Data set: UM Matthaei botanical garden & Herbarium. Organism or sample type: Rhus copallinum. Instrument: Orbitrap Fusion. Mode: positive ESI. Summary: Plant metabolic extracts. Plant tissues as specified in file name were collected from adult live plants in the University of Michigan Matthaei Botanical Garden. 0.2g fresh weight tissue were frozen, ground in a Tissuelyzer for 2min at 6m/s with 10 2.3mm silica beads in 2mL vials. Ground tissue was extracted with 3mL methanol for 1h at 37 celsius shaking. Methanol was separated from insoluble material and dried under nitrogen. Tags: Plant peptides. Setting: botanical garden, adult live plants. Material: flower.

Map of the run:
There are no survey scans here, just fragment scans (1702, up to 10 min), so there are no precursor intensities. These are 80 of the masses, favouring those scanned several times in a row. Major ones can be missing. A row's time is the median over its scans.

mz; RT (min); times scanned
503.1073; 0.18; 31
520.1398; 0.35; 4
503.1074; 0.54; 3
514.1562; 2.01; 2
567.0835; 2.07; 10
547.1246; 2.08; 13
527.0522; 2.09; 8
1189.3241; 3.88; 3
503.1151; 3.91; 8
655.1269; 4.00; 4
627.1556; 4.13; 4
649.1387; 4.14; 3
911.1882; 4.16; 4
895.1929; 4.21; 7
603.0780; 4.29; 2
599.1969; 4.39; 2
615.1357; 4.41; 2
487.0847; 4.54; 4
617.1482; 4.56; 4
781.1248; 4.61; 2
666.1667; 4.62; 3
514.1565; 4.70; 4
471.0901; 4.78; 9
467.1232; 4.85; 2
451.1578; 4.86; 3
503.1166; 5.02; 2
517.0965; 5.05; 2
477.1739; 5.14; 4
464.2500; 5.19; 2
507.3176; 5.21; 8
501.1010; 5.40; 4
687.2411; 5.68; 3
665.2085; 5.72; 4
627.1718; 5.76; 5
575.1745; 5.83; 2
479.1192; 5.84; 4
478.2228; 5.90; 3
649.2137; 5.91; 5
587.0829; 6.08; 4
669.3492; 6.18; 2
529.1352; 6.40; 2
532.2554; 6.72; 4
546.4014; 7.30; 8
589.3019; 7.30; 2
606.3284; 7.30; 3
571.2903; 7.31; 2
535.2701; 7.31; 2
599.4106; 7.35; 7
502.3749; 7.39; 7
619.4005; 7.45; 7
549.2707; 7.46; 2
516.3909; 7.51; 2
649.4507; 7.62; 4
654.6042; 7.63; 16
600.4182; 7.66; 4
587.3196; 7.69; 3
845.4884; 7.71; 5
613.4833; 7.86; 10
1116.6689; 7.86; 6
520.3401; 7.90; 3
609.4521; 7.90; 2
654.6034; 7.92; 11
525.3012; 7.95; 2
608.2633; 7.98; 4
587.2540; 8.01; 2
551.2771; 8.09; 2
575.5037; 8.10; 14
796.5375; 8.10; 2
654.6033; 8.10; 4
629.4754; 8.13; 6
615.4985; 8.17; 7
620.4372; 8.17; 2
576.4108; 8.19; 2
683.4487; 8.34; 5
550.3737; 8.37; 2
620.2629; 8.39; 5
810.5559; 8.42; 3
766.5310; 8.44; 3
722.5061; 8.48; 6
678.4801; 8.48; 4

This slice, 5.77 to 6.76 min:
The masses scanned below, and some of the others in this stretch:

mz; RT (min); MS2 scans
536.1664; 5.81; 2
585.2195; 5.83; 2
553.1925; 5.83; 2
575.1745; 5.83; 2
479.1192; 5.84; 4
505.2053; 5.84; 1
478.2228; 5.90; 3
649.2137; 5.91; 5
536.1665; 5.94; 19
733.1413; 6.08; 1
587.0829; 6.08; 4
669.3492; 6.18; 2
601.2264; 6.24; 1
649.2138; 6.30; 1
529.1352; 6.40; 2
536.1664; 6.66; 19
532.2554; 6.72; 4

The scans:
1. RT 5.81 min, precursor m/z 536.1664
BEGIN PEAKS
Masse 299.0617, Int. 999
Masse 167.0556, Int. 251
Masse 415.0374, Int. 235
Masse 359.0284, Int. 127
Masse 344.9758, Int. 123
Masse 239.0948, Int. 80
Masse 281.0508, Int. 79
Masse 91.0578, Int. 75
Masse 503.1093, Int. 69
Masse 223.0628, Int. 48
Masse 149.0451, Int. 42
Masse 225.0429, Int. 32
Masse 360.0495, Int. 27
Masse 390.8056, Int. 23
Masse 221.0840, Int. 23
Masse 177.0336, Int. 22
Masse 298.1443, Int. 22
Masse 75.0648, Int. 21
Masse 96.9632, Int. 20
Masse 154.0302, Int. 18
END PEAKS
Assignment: Likely siloxane background ion.

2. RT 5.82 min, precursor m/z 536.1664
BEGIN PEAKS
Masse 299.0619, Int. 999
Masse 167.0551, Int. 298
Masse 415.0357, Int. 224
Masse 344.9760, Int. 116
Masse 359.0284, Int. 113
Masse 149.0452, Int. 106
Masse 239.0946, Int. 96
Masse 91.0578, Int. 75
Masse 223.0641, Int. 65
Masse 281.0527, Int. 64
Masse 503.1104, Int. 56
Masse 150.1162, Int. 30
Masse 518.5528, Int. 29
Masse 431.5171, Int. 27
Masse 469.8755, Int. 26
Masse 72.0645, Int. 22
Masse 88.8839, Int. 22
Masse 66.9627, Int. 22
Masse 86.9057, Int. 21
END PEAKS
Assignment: Likely siloxane background ion.

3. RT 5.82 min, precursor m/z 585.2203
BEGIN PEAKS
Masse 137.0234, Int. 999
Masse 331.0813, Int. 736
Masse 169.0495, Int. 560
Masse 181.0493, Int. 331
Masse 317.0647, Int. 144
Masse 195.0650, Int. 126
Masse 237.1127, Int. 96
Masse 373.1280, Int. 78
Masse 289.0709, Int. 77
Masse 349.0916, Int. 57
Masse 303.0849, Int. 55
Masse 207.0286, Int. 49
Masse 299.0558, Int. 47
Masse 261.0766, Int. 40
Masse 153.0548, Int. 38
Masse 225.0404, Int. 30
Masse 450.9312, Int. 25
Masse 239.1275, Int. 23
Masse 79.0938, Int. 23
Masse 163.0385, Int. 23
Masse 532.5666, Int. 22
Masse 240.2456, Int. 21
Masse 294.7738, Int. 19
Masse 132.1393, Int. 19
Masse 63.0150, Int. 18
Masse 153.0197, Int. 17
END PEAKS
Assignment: Ranked ion formulas (unconfirmed): C27H37O14+, score 0.28. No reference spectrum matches.

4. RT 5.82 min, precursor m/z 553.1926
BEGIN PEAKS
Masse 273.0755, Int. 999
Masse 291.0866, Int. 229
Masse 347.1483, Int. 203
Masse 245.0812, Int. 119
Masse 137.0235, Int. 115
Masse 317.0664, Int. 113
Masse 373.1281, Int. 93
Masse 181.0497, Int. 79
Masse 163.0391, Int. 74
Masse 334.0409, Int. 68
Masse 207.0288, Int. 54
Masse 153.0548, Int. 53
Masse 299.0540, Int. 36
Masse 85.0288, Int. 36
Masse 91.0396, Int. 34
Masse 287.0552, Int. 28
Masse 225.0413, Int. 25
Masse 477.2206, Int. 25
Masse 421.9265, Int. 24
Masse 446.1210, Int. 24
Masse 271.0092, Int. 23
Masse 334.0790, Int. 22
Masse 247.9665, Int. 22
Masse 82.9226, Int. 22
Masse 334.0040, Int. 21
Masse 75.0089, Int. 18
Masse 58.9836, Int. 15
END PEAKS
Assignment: Ion formula C26H33O13+; adduct and structure open.
Assigned peaks:
137.0235 C7H5O3+
153.0548 C8H9O3+
163.0391 C9H7O3+
181.0497 C9H9O4+
207.0288 C10H7O5+
245.0812 C14H13O4+
273.0755 C15H13O5+
291.0866 C15H15O6+
317.0664 C16H13O7+
347.1483 C19H23O6+
373.1281 C20H21O7+

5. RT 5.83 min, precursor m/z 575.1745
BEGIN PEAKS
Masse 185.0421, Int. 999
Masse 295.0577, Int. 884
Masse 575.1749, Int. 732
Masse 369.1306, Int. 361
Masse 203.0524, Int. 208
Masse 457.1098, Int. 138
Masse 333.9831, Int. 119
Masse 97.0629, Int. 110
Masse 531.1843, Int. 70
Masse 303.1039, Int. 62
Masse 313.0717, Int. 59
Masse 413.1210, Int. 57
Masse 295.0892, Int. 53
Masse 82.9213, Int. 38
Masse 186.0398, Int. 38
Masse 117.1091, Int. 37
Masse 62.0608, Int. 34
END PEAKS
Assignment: [M+Na]+ of C26H32O13; a weak lead is benzyl 2-neohesperidosyloxy-6-hydroxybenzoate, CC1OC(OC2C(Oc3cccc(O)c3C(=O)OCc3ccccc3)OC(CO)C(O)C2O)C(O)C(O)C1O or something close to it. This scan alone may not settle the call.
Assigned peaks:
97.0629 C4H10NaO+
185.0421 C6H10NaO5+
203.0524 C6H12NaO6+
295.0577 C15H12NaO5+
303.1039 C11H20NaO8+
313.0717 C17H13O6+
369.1306 C19H22NaO6+
413.1210 C20H22NaO8+
457.1098 C21H22NaO10+
531.1843 C25H32NaO11+ (CO2 lost)
575.1749 precursor

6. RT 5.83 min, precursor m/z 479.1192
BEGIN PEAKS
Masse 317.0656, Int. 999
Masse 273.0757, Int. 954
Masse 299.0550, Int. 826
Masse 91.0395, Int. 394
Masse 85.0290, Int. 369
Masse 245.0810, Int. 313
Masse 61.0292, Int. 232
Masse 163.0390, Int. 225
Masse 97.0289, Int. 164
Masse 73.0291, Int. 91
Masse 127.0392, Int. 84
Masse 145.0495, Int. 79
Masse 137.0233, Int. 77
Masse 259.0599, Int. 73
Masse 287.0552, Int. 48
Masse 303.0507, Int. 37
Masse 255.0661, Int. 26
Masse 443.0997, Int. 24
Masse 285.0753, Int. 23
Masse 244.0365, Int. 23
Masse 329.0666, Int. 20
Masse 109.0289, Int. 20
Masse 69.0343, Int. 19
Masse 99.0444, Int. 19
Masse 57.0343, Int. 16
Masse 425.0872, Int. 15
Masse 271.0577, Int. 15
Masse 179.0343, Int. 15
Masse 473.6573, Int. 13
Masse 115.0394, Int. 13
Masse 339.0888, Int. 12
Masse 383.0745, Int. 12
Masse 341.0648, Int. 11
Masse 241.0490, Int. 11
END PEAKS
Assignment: Ion formula C22H23O12+; adduct and structure open.
Assigned peaks:
61.0292 C2H5O2+
73.0291 C3H5O2+
85.0290 C4H5O2+
91.0395 C3H7O3+
97.0289 C5H5O2+
127.0392 C6H7O3+
137.0233 C7H5O3+
145.0495 C6H9O4+
163.0390 C9H7O3+
245.0810 C14H13O4+
259.0599 C14H11O5+
273.0757 C15H13O5+
287.0552 C15H11O6+
299.0550 C16H11O6+
317.0656 C16H13O7+

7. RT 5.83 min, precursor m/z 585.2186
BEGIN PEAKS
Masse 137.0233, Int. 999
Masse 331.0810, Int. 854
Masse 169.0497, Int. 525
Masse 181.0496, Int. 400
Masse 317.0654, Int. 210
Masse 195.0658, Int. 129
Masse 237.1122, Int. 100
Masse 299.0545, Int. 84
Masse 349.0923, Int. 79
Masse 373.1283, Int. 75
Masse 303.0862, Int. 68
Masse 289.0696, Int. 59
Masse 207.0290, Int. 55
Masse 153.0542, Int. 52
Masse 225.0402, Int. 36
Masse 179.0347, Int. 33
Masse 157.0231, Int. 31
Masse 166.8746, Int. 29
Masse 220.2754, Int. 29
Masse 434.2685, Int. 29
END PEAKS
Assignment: Ranked ion formulas (unconfirmed): C27H37O14+, score 0.90. The first would be C27H36O14 as [M+H]+. Assuming C27H37O14+: peaks explained: 373.1283 C20H21O7+, 349.0923 C17H17O8+, 331.0810 C17H15O7+, 317.0654 C16H13O7+, 303.0862 C16H15O6+, 299.0545 C16H11O6+, 289.0696 C15H13O6+, 237.1122 C13H17O4+, 207.0290 C10H7O5+, 195.0658 C10H11O4+, 181.0496 C9H9O4+, 169.0497 C8H9O4+, 153.0542 C8H9O3+, 137.0233 C7H5O3+. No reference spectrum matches.

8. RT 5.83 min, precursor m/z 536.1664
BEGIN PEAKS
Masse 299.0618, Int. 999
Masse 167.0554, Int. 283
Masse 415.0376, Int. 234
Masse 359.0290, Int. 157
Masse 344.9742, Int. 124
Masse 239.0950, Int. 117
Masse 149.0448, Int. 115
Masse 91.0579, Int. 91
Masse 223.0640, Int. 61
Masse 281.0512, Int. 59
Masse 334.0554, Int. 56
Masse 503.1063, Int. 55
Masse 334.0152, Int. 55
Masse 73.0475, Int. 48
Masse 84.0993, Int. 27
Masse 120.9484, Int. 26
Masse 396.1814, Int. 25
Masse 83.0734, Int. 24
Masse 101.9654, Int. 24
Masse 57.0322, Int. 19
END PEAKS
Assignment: Likely siloxane background ion.

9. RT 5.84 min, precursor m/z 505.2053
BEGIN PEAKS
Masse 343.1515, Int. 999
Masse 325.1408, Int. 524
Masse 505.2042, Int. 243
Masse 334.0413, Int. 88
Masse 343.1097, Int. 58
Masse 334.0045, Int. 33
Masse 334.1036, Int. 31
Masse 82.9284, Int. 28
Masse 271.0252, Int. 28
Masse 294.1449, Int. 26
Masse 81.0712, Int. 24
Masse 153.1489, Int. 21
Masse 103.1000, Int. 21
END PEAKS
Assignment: Ion formula C26H33O10+; adduct and structure open. This scan alone may not settle the call.

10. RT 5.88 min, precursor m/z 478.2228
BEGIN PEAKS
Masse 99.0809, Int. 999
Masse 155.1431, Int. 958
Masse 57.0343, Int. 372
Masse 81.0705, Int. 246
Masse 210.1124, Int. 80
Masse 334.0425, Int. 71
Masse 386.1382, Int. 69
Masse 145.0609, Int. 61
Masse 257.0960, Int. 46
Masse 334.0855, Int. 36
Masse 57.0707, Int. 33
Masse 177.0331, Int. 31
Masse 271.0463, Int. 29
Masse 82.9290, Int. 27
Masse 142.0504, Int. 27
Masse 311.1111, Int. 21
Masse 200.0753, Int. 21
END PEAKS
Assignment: Low-mass fragments fit 145.0609 C5H9N2O3+, 99.0809 C6H11O+, 81.0705 C6H9+, 57.0343 C3H5O+. No formula scored well. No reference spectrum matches.

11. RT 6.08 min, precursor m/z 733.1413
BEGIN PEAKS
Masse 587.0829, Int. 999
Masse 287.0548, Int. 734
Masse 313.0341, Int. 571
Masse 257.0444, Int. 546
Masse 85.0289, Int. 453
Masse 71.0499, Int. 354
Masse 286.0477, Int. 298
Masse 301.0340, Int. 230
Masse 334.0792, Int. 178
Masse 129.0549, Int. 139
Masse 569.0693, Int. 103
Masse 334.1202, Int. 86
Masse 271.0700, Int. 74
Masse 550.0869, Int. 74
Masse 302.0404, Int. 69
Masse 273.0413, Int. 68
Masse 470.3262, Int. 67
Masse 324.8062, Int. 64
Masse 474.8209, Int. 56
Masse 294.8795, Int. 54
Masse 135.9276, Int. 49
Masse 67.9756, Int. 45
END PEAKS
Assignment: Losses from the precursor: C6H10O4 to 587.0829. Low-mass fragments fit 129.0549 C6H9O3+, 85.0289 C4H5O2+, 71.0499 C4H7O+. No formula scored well. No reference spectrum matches.

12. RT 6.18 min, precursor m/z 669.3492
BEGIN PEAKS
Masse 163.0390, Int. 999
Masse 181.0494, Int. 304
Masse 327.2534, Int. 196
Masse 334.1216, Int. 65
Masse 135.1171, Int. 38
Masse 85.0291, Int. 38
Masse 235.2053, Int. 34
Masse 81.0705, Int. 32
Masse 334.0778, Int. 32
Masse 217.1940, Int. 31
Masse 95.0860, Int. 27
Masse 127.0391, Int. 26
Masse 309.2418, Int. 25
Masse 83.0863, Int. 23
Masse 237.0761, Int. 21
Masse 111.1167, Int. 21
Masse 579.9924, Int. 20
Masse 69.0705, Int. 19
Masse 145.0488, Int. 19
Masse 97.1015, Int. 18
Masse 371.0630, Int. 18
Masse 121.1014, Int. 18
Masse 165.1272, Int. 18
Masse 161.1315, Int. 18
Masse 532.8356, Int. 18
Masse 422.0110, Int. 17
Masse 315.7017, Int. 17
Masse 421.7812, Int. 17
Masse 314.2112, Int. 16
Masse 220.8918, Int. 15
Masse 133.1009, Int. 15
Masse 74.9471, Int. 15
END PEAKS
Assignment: Ranked ion formulas (unconfirmed): C34H53O13+, score 0.67. The first would be C34H52O13 as [M+H]+. Assuming C34H53O13+: fragments: 327.2534 C19H35O4+, 181.0494 C9H9O4+, 163.0390 C9H7O3+. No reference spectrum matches.

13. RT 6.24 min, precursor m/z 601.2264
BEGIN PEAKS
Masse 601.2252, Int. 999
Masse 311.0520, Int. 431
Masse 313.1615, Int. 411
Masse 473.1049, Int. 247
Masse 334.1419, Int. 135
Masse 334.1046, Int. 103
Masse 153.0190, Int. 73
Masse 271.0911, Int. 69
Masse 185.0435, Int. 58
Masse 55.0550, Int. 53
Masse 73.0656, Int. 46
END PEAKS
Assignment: C29H38NaO12+; most likely C29H38O12 as [M+Na]+. No structure assigned.
Assigned peaks:
55.0550 C4H7+
73.0656 C4H9O+
153.0190 C7H5O4+
311.0520 C15H12NaO6+
313.1615 C14H26NaO6+
334.1046 C17H18O7+•
334.1419 C18H22O6+•
473.1049 C21H22NaO11+
601.2252 precursor

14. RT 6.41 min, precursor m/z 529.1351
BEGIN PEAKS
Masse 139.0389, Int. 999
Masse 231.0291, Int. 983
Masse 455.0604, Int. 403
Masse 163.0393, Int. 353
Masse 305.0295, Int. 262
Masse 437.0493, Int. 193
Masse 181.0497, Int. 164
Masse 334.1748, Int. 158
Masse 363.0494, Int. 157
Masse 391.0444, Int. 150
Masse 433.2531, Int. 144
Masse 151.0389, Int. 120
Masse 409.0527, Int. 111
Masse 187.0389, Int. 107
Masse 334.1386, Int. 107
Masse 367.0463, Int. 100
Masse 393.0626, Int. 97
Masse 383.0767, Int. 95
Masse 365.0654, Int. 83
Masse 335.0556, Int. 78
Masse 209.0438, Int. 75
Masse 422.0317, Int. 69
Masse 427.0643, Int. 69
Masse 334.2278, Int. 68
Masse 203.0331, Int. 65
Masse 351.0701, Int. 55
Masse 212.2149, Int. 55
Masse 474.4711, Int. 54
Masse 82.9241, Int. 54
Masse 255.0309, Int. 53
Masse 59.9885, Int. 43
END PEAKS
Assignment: C26H25O12+; most likely C26H24O12 as [M+H]+. No structure assigned.
Assigned peaks:
139.0389 C7H7O3+
151.0389 C8H7O3+
163.0393 C9H7O3+
181.0497 C9H9O4+
187.0389 C11H7O3+
203.0331 C11H7O4+
209.0438 C10H9O5+
231.0291 C12H7O5+
305.0295 C14H9O8+
335.0556 C19H11O6+
351.0701 C16H15O9+
363.0494 C20H11O7+
365.0654 C20H13O7+
367.0463 C19H11O8+
383.0767 C20H15O8+
393.0626 C21H13O8+
427.0643 C21H15O10+
455.0604 C22H15O11+ (C4H10O lost)

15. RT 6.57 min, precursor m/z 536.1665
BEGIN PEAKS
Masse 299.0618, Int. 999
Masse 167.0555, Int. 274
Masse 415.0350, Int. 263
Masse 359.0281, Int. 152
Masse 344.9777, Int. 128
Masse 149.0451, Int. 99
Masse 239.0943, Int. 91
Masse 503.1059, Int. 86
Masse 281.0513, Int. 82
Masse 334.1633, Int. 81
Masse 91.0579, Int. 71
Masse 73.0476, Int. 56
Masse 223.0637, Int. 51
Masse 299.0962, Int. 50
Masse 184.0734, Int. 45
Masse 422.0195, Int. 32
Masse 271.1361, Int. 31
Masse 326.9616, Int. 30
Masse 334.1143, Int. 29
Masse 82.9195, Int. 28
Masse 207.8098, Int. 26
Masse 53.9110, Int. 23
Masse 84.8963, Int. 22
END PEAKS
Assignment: Likely siloxane background ion.

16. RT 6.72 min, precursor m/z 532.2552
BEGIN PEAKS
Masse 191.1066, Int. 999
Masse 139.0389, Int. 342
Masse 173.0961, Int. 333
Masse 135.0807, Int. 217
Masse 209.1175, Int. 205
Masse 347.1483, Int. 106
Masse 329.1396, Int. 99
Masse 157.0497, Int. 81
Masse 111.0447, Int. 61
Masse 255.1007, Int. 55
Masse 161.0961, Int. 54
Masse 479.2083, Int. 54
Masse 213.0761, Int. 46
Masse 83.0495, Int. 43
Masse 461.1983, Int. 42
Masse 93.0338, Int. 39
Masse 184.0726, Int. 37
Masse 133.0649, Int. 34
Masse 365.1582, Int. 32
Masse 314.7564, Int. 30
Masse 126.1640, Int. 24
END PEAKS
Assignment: Low-mass fragments fit 135.0807 C9H11O+, 111.0447 C6H7O2+. Ranked ion formulas (unconfirmed): C28H38NO9+, score 0.36; C29H42NO4S2+, score 0.09. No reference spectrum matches.

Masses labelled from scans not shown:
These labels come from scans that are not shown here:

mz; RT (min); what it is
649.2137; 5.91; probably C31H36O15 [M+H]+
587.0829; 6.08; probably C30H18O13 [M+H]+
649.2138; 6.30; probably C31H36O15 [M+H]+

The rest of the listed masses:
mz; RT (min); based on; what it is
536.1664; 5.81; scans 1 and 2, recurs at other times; probably a siloxane background ion (perhaps background, or a peak's tail)
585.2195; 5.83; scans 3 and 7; unassigned
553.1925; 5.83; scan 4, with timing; probably [M+H]+ of the molecule that gives 575.1745 (C26H32O13)
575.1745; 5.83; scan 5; tentatively benzyl 2-neohesperidosyloxy-6-hydroxybenzoate or an isomer, C26H32O13 [M+Na]+
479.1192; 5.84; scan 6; C22H23O12+
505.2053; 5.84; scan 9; probably C26H33O10+
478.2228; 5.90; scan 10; unassigned
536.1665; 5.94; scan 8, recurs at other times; probably a siloxane background ion (perhaps background, or a peak's tail)
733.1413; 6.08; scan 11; unassigned
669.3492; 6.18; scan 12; unassigned
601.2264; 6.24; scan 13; probably C29H38O12 [M+Na]+
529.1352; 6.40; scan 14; probably C26H24O12 [M+H]+
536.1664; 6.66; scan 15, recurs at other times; probably a siloxane background ion (perhaps background, or a peak's tail)
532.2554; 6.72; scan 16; unassigned

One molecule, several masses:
- At 5.83 min, 2 masses probably come from one molecule, tentatively benzyl 2-neohesperidosyloxy-6-hydroxybenzoate or an isomer (C26H32O13): 575.1745 [M+Na]+ and 553.1925 [M+H]+.